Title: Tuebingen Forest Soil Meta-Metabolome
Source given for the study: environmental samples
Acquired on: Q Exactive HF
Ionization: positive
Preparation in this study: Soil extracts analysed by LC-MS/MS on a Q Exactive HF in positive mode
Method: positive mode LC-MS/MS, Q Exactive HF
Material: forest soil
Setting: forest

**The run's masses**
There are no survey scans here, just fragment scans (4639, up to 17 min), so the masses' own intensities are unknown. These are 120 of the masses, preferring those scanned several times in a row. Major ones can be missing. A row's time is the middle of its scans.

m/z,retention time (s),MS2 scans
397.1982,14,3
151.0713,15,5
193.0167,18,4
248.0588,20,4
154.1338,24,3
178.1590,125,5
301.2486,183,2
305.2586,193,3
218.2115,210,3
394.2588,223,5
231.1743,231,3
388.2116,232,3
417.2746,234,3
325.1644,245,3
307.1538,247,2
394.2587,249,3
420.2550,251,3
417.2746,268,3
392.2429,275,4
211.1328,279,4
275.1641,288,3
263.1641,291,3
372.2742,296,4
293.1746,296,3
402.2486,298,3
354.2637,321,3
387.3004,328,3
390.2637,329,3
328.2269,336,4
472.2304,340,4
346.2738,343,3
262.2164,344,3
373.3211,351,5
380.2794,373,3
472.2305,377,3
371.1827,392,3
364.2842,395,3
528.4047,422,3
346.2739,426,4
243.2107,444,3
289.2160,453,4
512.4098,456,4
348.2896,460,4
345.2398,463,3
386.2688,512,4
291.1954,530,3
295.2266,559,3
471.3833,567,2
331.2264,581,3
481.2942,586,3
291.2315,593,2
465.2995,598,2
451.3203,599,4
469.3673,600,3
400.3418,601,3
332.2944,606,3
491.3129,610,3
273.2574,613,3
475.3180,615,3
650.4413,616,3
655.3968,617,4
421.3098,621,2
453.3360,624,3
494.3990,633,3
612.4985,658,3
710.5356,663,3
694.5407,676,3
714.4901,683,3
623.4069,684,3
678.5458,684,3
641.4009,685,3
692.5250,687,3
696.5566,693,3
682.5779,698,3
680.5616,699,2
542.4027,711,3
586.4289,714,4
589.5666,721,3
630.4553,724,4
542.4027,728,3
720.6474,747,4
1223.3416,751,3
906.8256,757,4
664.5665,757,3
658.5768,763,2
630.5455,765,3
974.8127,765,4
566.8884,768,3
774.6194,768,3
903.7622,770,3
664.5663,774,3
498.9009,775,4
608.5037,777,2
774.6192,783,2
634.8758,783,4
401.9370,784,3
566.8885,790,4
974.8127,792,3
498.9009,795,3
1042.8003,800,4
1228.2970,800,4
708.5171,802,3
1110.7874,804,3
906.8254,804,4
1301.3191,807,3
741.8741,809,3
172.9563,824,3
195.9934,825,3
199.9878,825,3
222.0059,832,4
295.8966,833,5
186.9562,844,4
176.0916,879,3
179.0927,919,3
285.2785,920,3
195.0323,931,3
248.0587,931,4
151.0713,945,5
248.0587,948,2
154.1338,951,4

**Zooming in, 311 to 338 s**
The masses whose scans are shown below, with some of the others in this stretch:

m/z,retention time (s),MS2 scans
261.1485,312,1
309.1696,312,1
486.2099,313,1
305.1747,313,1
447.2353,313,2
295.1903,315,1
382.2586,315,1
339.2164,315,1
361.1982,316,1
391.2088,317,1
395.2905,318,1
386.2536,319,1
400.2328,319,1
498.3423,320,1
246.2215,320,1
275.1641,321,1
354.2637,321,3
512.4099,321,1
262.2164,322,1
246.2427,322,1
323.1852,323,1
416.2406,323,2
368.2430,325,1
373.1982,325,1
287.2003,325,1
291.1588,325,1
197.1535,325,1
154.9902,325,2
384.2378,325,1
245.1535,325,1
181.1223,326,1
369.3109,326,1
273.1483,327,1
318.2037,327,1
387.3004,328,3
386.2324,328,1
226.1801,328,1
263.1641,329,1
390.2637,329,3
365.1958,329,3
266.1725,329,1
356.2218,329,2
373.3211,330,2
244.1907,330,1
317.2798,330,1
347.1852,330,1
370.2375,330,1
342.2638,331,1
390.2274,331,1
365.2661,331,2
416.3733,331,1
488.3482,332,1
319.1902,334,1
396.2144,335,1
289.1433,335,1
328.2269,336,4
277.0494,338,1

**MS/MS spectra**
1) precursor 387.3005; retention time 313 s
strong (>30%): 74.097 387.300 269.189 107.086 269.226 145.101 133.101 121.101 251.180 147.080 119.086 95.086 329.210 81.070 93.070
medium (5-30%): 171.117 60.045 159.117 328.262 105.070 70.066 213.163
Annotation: Composition C24H39N2O2+; not identified further. Another ion of the same compound would help confirm this.
Peaks:
60.045 C2H6NO+
70.066 C4H8N+
74.097 C4H12N+
81.070 C6H9+
93.070 C7H9+
95.086 C7H11+
105.070 C8H9+
107.086 C8H11+
119.086 C9H11+
147.080 C10H11O+
171.117 C13H15+
269.226 C20H29+
387.300 C24H39N2O2+ precursor

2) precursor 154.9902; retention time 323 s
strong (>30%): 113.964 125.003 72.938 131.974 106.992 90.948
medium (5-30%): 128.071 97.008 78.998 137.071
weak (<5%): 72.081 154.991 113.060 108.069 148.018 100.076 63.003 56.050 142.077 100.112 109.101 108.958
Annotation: Probably not a sample metabolite as such: iron adduct ion, FeC4H7N2O+.

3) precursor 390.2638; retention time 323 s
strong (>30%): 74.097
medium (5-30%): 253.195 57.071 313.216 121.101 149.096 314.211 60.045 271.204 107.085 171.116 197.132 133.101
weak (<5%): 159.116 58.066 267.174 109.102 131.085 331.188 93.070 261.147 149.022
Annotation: Best ion formula, uncertain: C23H36NO4+.
Peaks:
57.071 C4H9+
58.066 C3H8N+
60.045 C2H6NO+
74.097 C4H12N+
93.070 C7H9+
107.085 C8H11+
109.102 C8H13+
149.096 C10H13O+
171.116 C13H15+
197.132 C15H17+
253.195 C19H25+
313.216 C21H29O2+ (loss of C2H7NO2)
314.211 C20H28NO2+ (loss of C3H8O2)
Chance of each structure:
0.20 CC(=O)OC1=CC2=CCC3C(CCC4(C)C(OC(C)=O)CCC34)C2(C)CC1 as [M+NH4]+
0.16 CC(=O)OC1CCC2(C)C(=CCC3C2CCC2(C)C3CC3OC32C(C)=O)C1 as [M+NH4]+
0.05 CC(=O)OC1CCC2(CN)C(=CCC3C2CCC2(C)C(OC(C)=O)CCC32)C1 as [M+H]+
0.59 not listed

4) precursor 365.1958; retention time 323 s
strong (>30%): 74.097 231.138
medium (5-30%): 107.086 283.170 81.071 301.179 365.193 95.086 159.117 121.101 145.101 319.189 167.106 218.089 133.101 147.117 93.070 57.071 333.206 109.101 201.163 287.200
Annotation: Ion C20H29O6+, likely [M+H]+ of C20H28O6; structure open.
Peaks:
57.071 C4H9+
81.071 C6H9+
93.070 C7H9+
95.086 C7H11+
107.086 C8H11+
109.101 C8H13+
167.106 C10H15O2+
201.163 C15H21+
231.138 C15H19O2+
283.170 C19H23O2+
301.179 C19H25O3+ (loss of CH2O2 + H2O)
365.193 C20H29O6+ precursor

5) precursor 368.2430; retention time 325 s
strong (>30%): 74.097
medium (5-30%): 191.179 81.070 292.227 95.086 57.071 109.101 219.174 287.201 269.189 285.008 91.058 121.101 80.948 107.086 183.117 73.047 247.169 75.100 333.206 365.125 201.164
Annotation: Composition C20H34NO5+; not identified further.
Peaks:
57.071 C4H9+
81.070 C6H9+
95.086 C7H11+
107.086 C8H11+
109.101 C8H13+
183.117 C14H15+
191.179 C14H23+
201.164 C15H21+
287.201 C19H27O2+
292.227 C18H30NO2+ (loss of C2H4O3)
333.206 C20H29O4+ (loss of H2O + NH3)

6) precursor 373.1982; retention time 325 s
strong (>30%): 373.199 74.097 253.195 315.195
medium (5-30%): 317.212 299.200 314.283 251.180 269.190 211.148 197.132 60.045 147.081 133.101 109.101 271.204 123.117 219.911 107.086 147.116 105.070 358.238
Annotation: Ion C20H30NaO5+, likely [M+Na]+ of C20H30O5; structure open.
Peaks:
105.070 C8H9+
107.086 C8H11+
109.101 C8H13+
147.081 C10H11O+
197.132 C15H17+
211.148 C16H19+
251.180 C19H23+
253.195 C19H25+
269.190 C19H25O+
271.204 C17H28NaO+
299.200 C20H27O2+
373.199 C20H30NaO5+ precursor

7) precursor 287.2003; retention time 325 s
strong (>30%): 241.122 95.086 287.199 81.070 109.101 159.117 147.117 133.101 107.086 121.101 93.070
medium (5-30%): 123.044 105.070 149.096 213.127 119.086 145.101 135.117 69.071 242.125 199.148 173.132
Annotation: By mass alone: 149.096 C10H13O+, 123.044 C7H7O2+, 119.086 C9H11+, 109.101 C8H13+, 107.086 C8H11+, 105.070 C8H9+, 95.086 C7H11+, 93.070 C7H9+, 81.070 C6H9+.

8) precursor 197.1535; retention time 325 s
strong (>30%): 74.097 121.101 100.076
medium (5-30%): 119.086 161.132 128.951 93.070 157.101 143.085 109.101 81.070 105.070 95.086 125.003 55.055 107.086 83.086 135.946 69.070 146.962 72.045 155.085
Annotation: Ion C12H21O2+, likely [M+H]+ of C12H20O2; structure open. Much of the strong signal is not assigned to this ion.

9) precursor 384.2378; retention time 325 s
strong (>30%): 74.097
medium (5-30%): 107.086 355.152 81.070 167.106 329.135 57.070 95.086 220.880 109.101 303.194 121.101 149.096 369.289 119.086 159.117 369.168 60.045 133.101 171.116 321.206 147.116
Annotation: Composition C20H34NO6+; not identified further.
Peaks:
57.070 C4H9+
81.070 C6H9+
95.086 C7H11+
107.086 C8H11+
109.101 C8H13+
119.086 C9H11+
149.096 C10H13O+
167.106 C10H15O2+
171.116 C13H15+
321.206 C19H29O4+ (loss of CH5NO2)

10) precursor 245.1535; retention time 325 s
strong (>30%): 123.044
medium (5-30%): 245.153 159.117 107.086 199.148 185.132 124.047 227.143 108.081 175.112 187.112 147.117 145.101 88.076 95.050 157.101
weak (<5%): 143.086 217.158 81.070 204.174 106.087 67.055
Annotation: Composition C16H21O2+; not identified further.
Peaks:
81.070 C6H9+
95.050 C6H7O+
107.086 C8H11+
123.044 C7H7O2+
143.086 C11H11+
157.101 C12H13+ (loss of C4H8O2)
175.112 C12H15O+ (loss of C4H6O)
185.132 C14H17+ (loss of C2H4O2)
187.112 C13H15O+ (loss of C3H6O)
199.148 C15H19+ (loss of CH2O2)
217.158 C15H21O+ (loss of CO)
227.143 C16H19O+ (loss of H2O)
245.153 C16H21O2+ precursor

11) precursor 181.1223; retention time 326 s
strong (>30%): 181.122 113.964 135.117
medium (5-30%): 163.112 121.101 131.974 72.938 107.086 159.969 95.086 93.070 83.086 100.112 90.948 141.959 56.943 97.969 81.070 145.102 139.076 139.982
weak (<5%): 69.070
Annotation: Composition C11H17O2+; not identified further.

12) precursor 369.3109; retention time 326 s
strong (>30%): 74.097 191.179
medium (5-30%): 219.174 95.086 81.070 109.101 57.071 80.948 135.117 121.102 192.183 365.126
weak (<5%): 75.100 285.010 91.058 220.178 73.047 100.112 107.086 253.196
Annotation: Best ion formula, uncertain: C21H41N2O3+.
Peaks:
57.071 C4H9+
74.097 C4H12N+
81.070 C6H9+
95.086 C7H11+
109.101 C8H13+
191.179 C14H23+

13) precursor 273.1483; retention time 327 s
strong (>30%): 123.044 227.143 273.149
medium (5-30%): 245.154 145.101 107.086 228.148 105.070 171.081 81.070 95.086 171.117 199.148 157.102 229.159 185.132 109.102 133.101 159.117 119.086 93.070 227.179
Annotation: Composition C17H21O3+; not identified further.
Peaks:
81.070 C6H9+
93.070 C7H9+
95.086 C7H11+
105.070 C8H9+
107.086 C8H11+
109.102 C8H13+
119.086 C9H11+
123.044 C7H7O2+
157.102 C12H13+
171.081 C12H11O+
171.117 C13H15+
185.132 C14H17+ (loss of C3H4O3)
199.148 C15H19+ (loss of C2H2O3)
227.143 C16H19O+ (loss of CH2O2)
229.159 C16H21O+ (loss of CO2)
245.154 C16H21O2+ (loss of CO)
273.149 C17H21O3+ precursor

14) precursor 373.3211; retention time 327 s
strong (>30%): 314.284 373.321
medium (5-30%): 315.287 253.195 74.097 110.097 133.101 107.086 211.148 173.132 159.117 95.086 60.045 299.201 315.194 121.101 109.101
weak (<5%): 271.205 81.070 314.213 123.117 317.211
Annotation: Ion C24H41N2O+, likely [M+H]+ of C24H40N2O; structure open.
Peaks:
60.045 C2H6NO+
74.097 C4H12N+
81.070 C6H9+
95.086 C7H11+
107.086 C8H11+
109.101 C8H13+
110.097 C7H12N+
314.284 C22H36N+ (loss of C2H5NO)
373.321 C24H41N2O+ precursor

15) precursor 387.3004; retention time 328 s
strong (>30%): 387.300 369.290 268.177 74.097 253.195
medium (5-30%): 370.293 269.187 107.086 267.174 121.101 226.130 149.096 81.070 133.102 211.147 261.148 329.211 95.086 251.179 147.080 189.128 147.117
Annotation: Best ion formula, uncertain: C24H39N2O2+.
Peaks:
74.097 C4H12N+
81.070 C6H9+
95.086 C7H11+
107.086 C8H11+
147.080 C10H11O+
149.096 C10H13O+
189.128 C13H17O+
253.195 C19H25+
369.290 C24H37N2O+ (loss of H2O)
387.300 C24H39N2O2+ precursor
Chance of each structure for C24H38N2O2 [M+H]+:
0.21 hookerianamide H, CC(C1CCC2C3CCC4C(=O)C(NC=O)=CCC4(C)C3CCC21C)N(C)C
0.05 CN1CCN(C2CC3C4CC=C5CC(O)CCC5(C)C4CCC3(C)C2=O)CC1
0.74 not listed

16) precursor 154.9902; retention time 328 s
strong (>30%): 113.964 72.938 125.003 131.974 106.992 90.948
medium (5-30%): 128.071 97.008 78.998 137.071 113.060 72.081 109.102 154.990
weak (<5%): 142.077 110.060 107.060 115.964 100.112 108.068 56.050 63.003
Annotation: Probably not a sample metabolite as such: iron adduct ion, FeC4H7N2O+.

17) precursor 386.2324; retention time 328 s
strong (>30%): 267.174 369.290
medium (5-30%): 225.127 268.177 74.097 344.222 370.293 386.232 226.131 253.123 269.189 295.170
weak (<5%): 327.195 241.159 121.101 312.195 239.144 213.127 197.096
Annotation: Best ion formula, uncertain: C23H32NO4+.
Peaks:
74.097 C4H12N+
225.127 C16H17O+
253.123 C17H17O2+
267.174 C19H23O+
295.170 C20H23O2+ (loss of C3H9NO2)
344.222 C21H30NO3+ (loss of C2H2O)
386.232 C23H32NO4+ precursor

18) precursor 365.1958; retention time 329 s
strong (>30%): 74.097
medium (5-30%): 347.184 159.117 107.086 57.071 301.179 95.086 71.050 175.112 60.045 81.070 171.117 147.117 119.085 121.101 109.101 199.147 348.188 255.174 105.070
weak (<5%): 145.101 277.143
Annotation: Ion C20H29O6+, likely [M+H]+ of C20H28O6; structure open. Much of the strong signal is not assigned to this ion.

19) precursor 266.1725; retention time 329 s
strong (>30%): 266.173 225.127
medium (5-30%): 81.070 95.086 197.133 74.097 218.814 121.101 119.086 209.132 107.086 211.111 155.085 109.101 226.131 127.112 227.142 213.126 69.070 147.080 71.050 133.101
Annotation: Composition C13H25NNaO3+; not identified further. Another ion of the same compound would help confirm this.
Peaks:
69.070 C5H9+
71.050 C4H7O+
74.097 C4H12N+
81.070 C6H9+
95.086 C7H11+
107.086 C8H11+
109.101 C8H13+
119.086 C9H11+
127.112 C8H15O+
147.080 C10H11O+
266.173 C13H25NNaO3+ precursor

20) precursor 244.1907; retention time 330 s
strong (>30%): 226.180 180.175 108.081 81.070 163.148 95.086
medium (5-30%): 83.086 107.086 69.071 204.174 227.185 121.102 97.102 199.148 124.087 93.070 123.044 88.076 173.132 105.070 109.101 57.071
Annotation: Composition C13H26NO3+; not identified further.
Peaks:
57.071 C4H9+
69.071 C5H9+
81.070 C6H9+
83.086 C6H11+
88.076 C4H10NO+
93.070 C7H9+
95.086 C7H11+
97.102 C7H13+
105.070 C8H9+
107.086 C8H11+
108.081 C7H10N+
109.101 C8H13+
123.044 C7H7O2+
163.148 C12H19+
180.175 C12H22N+ (loss of CH2O2 + H2O)
226.180 C13H24NO2+ (loss of H2O)

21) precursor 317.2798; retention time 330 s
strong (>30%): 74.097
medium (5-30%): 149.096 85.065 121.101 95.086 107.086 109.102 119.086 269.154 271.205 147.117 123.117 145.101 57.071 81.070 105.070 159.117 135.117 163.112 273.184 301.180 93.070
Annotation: Best ion formula, uncertain: C17H37N2O3+. A better scan would help confirm this.
Peaks:
57.071 C4H9+
74.097 C4H12N+
81.070 C6H9+
85.065 C5H9O+
93.070 C7H9+
95.086 C7H11+
105.070 C8H9+
107.086 C8H11+
109.102 C8H13+
119.086 C9H11+
149.096 C10H13O+
163.112 C11H15O+

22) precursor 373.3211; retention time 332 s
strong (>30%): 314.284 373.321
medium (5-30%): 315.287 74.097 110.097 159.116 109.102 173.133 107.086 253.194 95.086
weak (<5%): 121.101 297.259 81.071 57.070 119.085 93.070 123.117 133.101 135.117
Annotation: Ion C24H41N2O+, likely [M+H]+ of C24H40N2O; structure open.

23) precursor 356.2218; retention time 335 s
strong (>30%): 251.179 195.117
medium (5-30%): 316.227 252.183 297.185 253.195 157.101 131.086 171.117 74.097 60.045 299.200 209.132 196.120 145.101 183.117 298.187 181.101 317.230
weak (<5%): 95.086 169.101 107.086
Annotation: Composition C22H30NO3+; not identified further.
Peaks:
60.045 C2H6NO+
74.097 C4H12N+
95.086 C7H11+
107.086 C8H11+
157.101 C12H13+
169.101 C13H13+
171.117 C13H15+
181.101 C14H13+
183.117 C14H15+
195.117 C15H15+
209.132 C16H17+
251.179 C19H23+
253.195 C19H25+
297.185 C20H25O2+ (loss of C2H5NO)

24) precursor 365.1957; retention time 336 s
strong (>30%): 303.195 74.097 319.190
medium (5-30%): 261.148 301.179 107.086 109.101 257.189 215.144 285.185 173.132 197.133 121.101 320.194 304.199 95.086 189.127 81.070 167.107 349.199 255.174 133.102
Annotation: Composition C20H29O6+; not identified further.
Peaks:
81.070 C6H9+
95.086 C7H11+
107.086 C8H11+
109.101 C8H13+
167.107 C10H15O2+
189.127 C13H17O+
197.133 C15H17+
215.144 C15H19O+
255.174 C18H23O+
261.148 C16H21O3+
285.185 C19H25O2+ (loss of CH4O4)
301.179 C19H25O3+ (loss of CH2O2 + H2O)
303.195 C19H27O3+ (loss of CH2O3)
319.190 C19H27O4+ (loss of CH2O2)

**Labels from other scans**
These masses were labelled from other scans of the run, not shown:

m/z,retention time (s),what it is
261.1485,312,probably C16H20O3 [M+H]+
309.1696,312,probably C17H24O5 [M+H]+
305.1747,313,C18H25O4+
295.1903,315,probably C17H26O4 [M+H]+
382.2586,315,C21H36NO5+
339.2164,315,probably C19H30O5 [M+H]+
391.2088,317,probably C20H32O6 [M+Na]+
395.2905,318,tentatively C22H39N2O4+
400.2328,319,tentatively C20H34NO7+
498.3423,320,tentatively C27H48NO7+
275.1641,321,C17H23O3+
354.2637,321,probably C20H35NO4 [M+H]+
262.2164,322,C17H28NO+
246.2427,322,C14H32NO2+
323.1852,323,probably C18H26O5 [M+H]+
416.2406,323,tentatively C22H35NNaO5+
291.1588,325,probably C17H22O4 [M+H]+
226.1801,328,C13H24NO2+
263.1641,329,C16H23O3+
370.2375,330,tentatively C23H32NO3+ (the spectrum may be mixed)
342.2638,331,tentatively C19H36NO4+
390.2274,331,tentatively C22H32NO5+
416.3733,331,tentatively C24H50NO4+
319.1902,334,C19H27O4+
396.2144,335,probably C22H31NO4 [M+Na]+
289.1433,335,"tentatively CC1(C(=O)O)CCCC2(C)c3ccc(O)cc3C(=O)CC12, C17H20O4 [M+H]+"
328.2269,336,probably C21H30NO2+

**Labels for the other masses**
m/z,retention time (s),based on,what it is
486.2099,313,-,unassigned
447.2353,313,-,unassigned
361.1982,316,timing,probably [M+Na]+ of the molecule that gives 339.2164 (C19H30O5)
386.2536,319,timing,probably [M+NH4]+ of the molecule that gives 391.2088 (C20H32O6)
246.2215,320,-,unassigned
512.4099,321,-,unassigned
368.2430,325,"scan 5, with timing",probably [M+NH4]+ of the molecule that gives 373.1982 (C20H30O5)
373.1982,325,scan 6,probably C20H30O5 [M+Na]+
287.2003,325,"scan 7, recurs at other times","unassigned (perhaps background, or a peak's tail)"
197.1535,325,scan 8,probably C12H20O2 [M+H]+ (the spectrum may be mixed)
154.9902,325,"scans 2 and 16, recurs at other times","probably an iron adduct ion (perhaps background, or a peak's tail)"
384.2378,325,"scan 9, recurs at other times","C20H34NO6+ (perhaps background, or a peak's tail)"
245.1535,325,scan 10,C16H21O2+
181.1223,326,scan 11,probably C11H17O2+
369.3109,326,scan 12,tentatively C21H41N2O3+
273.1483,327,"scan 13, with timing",probably [M+H-H2O]+ of the molecule that gives 291.1588 (C17H22O4)
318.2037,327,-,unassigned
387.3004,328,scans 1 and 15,probably C24H39N2O2+
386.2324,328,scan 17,tentatively C23H32NO4+
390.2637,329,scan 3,tentatively C23H36NO4+
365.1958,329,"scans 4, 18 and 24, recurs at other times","probably C20H28O6 [M+H]+ (perhaps background, or a peak's tail)"
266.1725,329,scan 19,probably C13H25NNaO3+
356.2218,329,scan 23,C22H30NO3+
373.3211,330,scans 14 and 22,probably C24H40N2O [M+H]+
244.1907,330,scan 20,C13H26NO3+
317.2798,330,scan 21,tentatively C17H37N2O3+
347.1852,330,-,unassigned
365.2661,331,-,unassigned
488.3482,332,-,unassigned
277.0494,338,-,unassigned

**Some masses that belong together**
- At 315 s, 2 masses probably come from one molecule, C19H30O5: 339.2164 [M+H]+ and 361.1982 [M+Na]+.
- At 317 s, 2 masses probably come from one molecule, C20H32O6: 391.2088 [M+Na]+ and 386.2536 [M+NH4]+.
- At 325 s, 2 masses probably come from one molecule, C20H30O5: 373.1982 [M+Na]+ and 368.2430 [M+NH4]+.
- At 325 s, 2 masses probably come from one molecule, C17H22O4: 291.1588 [M+H]+ and 273.1483 [M+H-H2O]+.